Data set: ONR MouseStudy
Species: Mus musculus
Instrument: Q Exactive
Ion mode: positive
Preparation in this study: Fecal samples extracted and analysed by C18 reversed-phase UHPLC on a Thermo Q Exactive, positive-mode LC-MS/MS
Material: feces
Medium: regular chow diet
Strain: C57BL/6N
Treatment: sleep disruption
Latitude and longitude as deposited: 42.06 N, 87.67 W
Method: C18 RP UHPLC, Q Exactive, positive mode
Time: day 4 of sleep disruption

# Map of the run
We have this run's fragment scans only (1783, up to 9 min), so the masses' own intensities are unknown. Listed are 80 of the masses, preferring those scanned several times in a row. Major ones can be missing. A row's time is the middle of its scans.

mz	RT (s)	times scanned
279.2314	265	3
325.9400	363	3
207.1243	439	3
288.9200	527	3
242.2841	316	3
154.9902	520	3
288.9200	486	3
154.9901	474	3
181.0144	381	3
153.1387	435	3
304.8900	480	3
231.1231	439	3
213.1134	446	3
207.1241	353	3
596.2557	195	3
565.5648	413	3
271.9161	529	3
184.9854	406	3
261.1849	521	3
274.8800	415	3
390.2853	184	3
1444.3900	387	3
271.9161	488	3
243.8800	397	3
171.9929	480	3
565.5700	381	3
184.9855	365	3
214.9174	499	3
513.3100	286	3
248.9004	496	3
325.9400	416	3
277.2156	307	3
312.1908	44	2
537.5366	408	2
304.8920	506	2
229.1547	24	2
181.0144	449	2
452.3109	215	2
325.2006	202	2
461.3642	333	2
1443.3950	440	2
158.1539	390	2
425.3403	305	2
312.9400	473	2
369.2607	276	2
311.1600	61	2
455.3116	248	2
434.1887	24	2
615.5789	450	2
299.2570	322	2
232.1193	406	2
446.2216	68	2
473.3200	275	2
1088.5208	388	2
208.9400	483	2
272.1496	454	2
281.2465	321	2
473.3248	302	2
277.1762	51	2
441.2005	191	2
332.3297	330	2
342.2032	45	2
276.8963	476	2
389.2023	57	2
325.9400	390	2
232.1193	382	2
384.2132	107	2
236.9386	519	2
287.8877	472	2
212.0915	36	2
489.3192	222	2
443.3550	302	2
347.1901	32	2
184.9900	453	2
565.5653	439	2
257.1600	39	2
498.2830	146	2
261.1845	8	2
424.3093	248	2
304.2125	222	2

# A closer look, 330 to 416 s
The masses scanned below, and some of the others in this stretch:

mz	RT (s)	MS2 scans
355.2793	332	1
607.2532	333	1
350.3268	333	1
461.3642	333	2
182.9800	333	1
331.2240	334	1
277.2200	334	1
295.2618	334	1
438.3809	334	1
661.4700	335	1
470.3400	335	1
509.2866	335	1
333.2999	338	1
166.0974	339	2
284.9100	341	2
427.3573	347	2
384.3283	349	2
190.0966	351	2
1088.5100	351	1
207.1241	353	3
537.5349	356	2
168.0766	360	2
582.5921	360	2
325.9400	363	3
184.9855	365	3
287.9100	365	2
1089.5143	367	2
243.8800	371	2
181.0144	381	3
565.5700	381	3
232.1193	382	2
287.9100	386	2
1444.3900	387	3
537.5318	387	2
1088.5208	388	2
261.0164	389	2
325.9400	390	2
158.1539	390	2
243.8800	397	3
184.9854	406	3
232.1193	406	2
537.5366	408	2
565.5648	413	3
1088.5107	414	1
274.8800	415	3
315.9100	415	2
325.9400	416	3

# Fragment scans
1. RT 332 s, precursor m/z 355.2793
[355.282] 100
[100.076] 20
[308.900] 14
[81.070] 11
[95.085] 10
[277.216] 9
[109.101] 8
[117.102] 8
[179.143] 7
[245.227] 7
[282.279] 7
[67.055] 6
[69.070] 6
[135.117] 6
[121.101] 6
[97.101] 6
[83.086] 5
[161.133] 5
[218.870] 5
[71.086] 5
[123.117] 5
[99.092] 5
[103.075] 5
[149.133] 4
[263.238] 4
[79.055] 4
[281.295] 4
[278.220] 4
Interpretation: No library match. No formula scored well. Low-mass fragments fit 149.133 C11H17+, 135.117 C10H15+, 123.117 C9H15+, 117.102 C5H13N2O+, 109.101 C8H13+, 99.092 C5H11N2+, 97.101 C7H13+, 95.085 C7H11+, 83.086 C6H11+, 81.070 C6H9+, 79.055 C6H7+, 71.086 C5H11+, 69.070 C5H9+, 67.055 C5H7+.

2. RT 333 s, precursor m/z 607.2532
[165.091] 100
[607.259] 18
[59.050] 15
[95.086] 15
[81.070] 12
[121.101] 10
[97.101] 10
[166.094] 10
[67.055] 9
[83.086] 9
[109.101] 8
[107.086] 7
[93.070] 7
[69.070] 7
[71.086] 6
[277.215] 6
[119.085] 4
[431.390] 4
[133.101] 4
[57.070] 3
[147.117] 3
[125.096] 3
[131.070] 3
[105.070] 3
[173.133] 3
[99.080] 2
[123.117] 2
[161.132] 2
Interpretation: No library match. Tentative formulas, best first: C34H39O10+ 0.25. Low-mass fragments fit 109.101 C8H13+, 107.086 C8H11+, 97.101 C7H13+, 95.086 C7H11+, 93.070 C7H9+, 83.086 C6H11+, 81.070 C6H9+, 71.086 C5H11+, 69.070 C5H9+, 67.055 C5H7+, 59.050 C3H7O+.

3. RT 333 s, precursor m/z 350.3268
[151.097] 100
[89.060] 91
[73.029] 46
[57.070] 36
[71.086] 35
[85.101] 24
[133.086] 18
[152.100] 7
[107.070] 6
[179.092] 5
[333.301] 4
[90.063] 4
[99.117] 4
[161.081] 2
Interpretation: Tentatively 2-[2-(2-tridecoxyethoxy)ethoxy]ethanol, CCCCCCCCCCCCCOCCOCCOCCO or a related isomer (C19H40O4, [M+NH4]+). Estimated probability 0.58.
Assigned peaks:
- m/z 57.070 C4H9+
- m/z 71.086 C5H11+
- m/z 73.029 C3H5O2+
- m/z 85.101 C6H13+
- m/z 107.070 C4H11O3+
- m/z 151.097 C6H15O4+ loss of C13H29N
- m/z 333.301 C19H41O4+ loss of NH3

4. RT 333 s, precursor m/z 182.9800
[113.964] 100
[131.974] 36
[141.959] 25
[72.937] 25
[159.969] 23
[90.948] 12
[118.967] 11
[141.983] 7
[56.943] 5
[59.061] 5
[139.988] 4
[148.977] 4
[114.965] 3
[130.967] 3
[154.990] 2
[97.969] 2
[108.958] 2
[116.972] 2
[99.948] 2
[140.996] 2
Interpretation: Reads as inorganic or metal-containing ion. Estimated probability 0.80.

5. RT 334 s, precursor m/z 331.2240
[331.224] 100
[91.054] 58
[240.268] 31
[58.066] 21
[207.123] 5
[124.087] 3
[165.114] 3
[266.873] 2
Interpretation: Tentatively the lipid FA 18:3;O methyl ester (C19H32O3, [M+Na]+). Another ion of the same compound would help confirm this. Estimated probability 0.60.
Assigned peaks:
- m/z 91.054 C7H7+
- m/z 331.224 C19H32NaO3+ precursor

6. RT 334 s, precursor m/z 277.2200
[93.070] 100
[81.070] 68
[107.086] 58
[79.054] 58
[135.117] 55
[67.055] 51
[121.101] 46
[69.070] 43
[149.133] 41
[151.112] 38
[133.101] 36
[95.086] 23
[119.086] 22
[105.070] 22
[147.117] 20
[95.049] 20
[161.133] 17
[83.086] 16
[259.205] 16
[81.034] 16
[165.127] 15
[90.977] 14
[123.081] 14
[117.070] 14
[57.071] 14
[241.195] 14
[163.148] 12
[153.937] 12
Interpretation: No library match. Tentative formulas, best first: C15H33O2S+ 0.15. Low-mass fragments fit 69.070 C5H9+, 67.055 C5H7+, 57.071 C4H9+.

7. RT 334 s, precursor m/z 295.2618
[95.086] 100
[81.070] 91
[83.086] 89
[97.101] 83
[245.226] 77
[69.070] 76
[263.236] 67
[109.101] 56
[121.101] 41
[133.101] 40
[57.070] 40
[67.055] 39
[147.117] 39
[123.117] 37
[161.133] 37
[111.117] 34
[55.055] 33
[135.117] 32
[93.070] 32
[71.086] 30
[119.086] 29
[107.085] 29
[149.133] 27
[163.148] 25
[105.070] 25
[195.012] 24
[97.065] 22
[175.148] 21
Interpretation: Tentatively the lipid FA 18:1;O methyl ester (C19H36O3, [M+H-H2O]+). Estimated probability 0.66.
Assigned peaks:
- m/z 55.055 C4H7+
- m/z 57.070 C4H9+
- m/z 67.055 C5H7+
- m/z 69.070 C5H9+
- m/z 71.086 C5H11+
- m/z 81.070 C6H9+
- m/z 83.086 C6H11+
- m/z 93.070 C7H9+
- m/z 95.086 C7H11+
- m/z 97.065 C6H9O+ loss of C13H26O
- m/z 97.101 C7H13+ loss of C12H22O2
- m/z 105.070 C8H9+
- m/z 107.085 C8H11+ loss of C11H24O2
- m/z 109.101 C8H13+ loss of C11H22O2
- m/z 111.117 C8H15+ loss of C11H20O2
- m/z 119.086 C9H11+
- m/z 123.117 C9H15+ loss of C10H20O2
- m/z 133.101 C10H13+
- m/z 135.117 C10H15+ loss of C9H20O2
- m/z 147.117 C11H15+
- m/z 149.133 C11H17+ loss of C8H18O2
- m/z 161.133 C12H17+
- m/z 163.148 C12H19+ loss of C7H16O2
- m/z 245.226 C18H29+
- m/z 263.236 C18H31O+ loss of CH4O

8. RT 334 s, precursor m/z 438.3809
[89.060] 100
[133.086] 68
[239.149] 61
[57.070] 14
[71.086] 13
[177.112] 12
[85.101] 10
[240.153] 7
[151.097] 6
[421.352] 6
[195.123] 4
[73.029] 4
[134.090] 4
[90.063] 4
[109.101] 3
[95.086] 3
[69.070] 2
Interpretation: Likely formula C23H48O6 ([M+NH4]+, ion C23H52NO6+). Estimated probability 0.89. Likely class: Organooxygen compounds.
Assigned peaks:
- m/z 57.070 C4H9+
- m/z 71.086 C5H11+
- m/z 73.029 C3H5O2+
- m/z 85.101 C6H13+
- m/z 151.097 C6H15O4+
- m/z 195.123 C8H19O5+
- m/z 239.149 C10H23O6+ loss of C13H29N
- m/z 421.352 C23H49O6+ loss of NH3
Ranked candidates for C23H48O6 [M+NH4]+:
- 2-[2-[2-[2-(2-tridecoxyethoxy)ethoxy]ethoxy]ethoxy]ethanol, CCCCCCCCCCCCCOCCOCCOCCOCCOCCO, p=0.13
- CCCCCCCCCCCC(C)OCCOCCOCCOCCOCCO (in silico), p=0.08
- CCCCCCCC(CCCCC)OCCOCCOCCOCCOCCO, p=0.03
- something else, p=0.76

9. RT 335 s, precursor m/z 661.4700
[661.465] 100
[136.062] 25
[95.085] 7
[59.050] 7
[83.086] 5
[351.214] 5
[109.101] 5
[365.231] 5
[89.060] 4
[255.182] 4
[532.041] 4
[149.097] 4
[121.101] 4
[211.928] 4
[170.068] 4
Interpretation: Tentative composition C37H66NaO8+. Another ion of the same compound would help confirm this. Estimated probability 0.55.
Assigned peaks:
- m/z 59.050 C3H7O+
- m/z 83.086 C6H11+
- m/z 95.085 C7H11+
- m/z 109.101 C8H13+
- m/z 149.097 C10H13O+
- m/z 351.214 C18H32NaO5+
- m/z 661.465 C37H66NaO8+ precursor

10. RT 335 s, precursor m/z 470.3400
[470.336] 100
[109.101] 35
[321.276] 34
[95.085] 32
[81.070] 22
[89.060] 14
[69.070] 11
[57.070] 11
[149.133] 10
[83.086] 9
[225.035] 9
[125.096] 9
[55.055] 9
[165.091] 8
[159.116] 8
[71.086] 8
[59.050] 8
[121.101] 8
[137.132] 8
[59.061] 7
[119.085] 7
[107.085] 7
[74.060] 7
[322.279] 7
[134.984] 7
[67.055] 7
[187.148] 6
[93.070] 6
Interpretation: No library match. No formula scored well. Low-mass fragments fit 149.133 C11H17+, 137.132 C10H17+, 119.085 C9H11+, 109.101 C8H13+, 107.085 C8H11+, 95.085 C7H11+, 93.070 C7H9+, 89.060 C4H9O2+, 83.086 C6H11+, 81.070 C6H9+, 74.060 C3H8NO+, 71.086 C5H11+, 69.070 C5H9+, 67.055 C5H7+, 59.061 C2H7N2+, 59.050 C3H7O+, 57.070 C4H9+, 55.055 C4H7+.

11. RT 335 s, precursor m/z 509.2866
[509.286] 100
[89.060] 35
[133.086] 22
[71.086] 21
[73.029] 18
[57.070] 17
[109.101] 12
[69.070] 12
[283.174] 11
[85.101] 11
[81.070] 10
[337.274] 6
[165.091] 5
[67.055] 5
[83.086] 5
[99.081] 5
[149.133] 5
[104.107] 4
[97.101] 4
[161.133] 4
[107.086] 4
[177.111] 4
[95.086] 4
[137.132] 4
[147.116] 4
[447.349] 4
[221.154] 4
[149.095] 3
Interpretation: Likely formula C29H42O6 ([M+Na]+, ion C29H42NaO6+). Another ion of the same compound would help confirm this. Estimated probability 0.75.
Assigned peaks:
- m/z 57.070 C4H9+
- m/z 67.055 C5H7+
- m/z 69.070 C5H9+
- m/z 71.086 C5H11+
- m/z 73.029 C3H5O2+
- m/z 81.070 C6H9+
- m/z 83.086 C6H11+
- m/z 85.101 C6H13+
- m/z 95.086 C7H11+
- m/z 97.101 C7H13+
- m/z 99.081 C6H11O+
- m/z 107.086 C8H11+
- m/z 109.101 C8H13+
- m/z 137.132 C10H17+
- m/z 147.116 C11H15+
- m/z 149.095 C10H13O+
- m/z 149.133 C11H17+
- m/z 161.133 C12H17+
- m/z 165.091 C10H13O2+
- m/z 221.154 C14H21O2+
- m/z 337.274 C21H37O3+ loss of C8H5NaO3
- m/z 509.286 C29H42NaO6+ precursor

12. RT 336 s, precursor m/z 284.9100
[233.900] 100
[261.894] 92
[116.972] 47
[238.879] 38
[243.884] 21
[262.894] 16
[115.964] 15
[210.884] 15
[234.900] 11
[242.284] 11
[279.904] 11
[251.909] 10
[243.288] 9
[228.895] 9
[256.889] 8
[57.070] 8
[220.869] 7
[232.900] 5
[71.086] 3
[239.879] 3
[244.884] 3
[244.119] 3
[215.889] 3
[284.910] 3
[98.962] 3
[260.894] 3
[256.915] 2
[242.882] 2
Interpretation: Reads as inorganic or metal-containing ion. Estimated probability 0.80.

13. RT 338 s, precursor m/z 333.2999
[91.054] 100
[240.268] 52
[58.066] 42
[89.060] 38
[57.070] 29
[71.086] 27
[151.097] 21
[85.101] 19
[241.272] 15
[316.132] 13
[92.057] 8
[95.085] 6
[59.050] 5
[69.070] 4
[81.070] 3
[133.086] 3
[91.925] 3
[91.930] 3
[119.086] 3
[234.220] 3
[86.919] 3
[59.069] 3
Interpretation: Elutes with scan 3, and together they fit one molecule, C19H40O4, as [M+NH4]+ there and [M+H]+ here. Tentatively 2-[2-(2-tridecoxyethoxy)ethoxy]ethanol, CCCCCCCCCCCCCOCCOCCOCCO or a related isomer (C19H40O4, [M+H]+). Estimated probability 0.54.
Assigned peaks:
- m/z 57.070 C4H9+
- m/z 59.050 C3H7O+
- m/z 69.070 C5H9+
- m/z 71.086 C5H11+
- m/z 85.101 C6H13+
- m/z 91.054 C7H7+
- m/z 95.085 C7H11+
- m/z 151.097 C6H15O4+ loss of C13H26

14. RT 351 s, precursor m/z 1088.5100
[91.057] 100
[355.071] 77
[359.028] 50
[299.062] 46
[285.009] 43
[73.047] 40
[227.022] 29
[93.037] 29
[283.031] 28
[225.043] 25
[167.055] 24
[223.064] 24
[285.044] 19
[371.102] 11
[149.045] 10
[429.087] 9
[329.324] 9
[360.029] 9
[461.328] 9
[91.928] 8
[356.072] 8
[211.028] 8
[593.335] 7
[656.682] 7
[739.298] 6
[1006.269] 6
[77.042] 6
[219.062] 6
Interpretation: Reads as siloxane background ion. Estimated probability 0.95.

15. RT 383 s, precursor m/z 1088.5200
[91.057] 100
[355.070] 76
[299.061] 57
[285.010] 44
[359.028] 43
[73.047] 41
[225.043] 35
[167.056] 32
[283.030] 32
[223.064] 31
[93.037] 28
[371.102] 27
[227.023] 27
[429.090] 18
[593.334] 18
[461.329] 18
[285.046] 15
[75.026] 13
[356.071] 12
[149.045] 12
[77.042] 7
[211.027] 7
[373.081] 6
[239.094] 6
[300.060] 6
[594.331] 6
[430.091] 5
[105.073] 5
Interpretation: Reads as siloxane background ion. Estimated probability 0.95.

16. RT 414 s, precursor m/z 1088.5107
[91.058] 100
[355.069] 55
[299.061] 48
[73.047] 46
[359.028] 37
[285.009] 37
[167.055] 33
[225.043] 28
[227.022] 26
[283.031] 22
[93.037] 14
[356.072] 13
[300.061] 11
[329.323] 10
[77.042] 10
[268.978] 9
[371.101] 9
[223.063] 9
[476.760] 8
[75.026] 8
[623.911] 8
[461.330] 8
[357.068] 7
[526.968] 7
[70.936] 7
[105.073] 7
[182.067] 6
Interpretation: Reads as siloxane background ion. Estimated probability 0.95.

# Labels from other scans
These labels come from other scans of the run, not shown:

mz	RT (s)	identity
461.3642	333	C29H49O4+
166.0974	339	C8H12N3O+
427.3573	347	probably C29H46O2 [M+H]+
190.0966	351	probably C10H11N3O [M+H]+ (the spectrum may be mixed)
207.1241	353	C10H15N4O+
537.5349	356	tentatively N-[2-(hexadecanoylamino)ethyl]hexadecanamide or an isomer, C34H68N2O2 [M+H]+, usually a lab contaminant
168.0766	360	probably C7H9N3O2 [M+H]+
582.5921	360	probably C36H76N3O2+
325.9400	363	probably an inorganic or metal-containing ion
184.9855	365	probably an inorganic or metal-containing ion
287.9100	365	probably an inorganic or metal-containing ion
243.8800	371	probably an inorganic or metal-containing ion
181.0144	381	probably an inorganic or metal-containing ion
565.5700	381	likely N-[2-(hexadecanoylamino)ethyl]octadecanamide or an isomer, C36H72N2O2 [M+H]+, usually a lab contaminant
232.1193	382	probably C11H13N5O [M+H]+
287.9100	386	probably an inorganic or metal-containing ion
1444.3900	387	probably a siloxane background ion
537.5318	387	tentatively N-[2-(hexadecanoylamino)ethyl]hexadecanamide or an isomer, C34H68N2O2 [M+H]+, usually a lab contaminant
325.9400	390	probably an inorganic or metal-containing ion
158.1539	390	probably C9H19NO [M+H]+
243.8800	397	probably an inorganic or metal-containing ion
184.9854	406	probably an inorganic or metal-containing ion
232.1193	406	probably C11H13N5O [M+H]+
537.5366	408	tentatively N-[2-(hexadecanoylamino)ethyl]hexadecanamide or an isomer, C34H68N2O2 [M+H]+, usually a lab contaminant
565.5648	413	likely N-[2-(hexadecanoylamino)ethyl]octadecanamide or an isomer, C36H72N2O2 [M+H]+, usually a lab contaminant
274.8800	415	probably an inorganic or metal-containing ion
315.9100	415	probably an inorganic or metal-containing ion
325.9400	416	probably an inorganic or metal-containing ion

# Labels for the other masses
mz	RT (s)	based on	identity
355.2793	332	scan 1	not assigned
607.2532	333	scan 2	not assigned
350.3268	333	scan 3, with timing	probably [M+NH4]+ of the molecule that gives 333.2999 (tentatively 2-[2-(2-tridecoxyethoxy)ethoxy]ethanol or an isomer), usually a lab contaminant
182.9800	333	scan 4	probably an inorganic or metal-containing ion
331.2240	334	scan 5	tentatively FA 18:3;O methyl ester, C19H32O3 [M+Na]+
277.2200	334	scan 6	not assigned
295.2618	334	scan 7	tentatively FA 18:1;O methyl ester, C19H36O3 [M+H-H2O]+
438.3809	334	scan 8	probably C23H48O6 [M+NH4]+
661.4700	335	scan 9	tentatively C37H66NaO8+
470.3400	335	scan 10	not assigned
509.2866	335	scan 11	probably C29H42O6 [M+Na]+
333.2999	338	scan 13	tentatively 2-[2-(2-tridecoxyethoxy)ethoxy]ethanol or an isomer, C19H40O4 [M+H]+, usually a lab contaminant
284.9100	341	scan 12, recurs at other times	probably an inorganic or metal-containing ion (perhaps background, or a peak's tail)
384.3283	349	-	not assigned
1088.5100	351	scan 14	probably a siloxane background ion
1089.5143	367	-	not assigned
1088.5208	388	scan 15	probably a siloxane background ion
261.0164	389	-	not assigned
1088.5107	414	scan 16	probably a siloxane background ion

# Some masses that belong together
- At 338 s, 2 masses probably come from one molecule, tentatively 2-[2-(2-tridecoxyethoxy)ethoxy]ethanol or an isomer (C19H40O4), usually a lab contaminant: 333.2999 [M+H]+ and 350.3268 [M+NH4]+.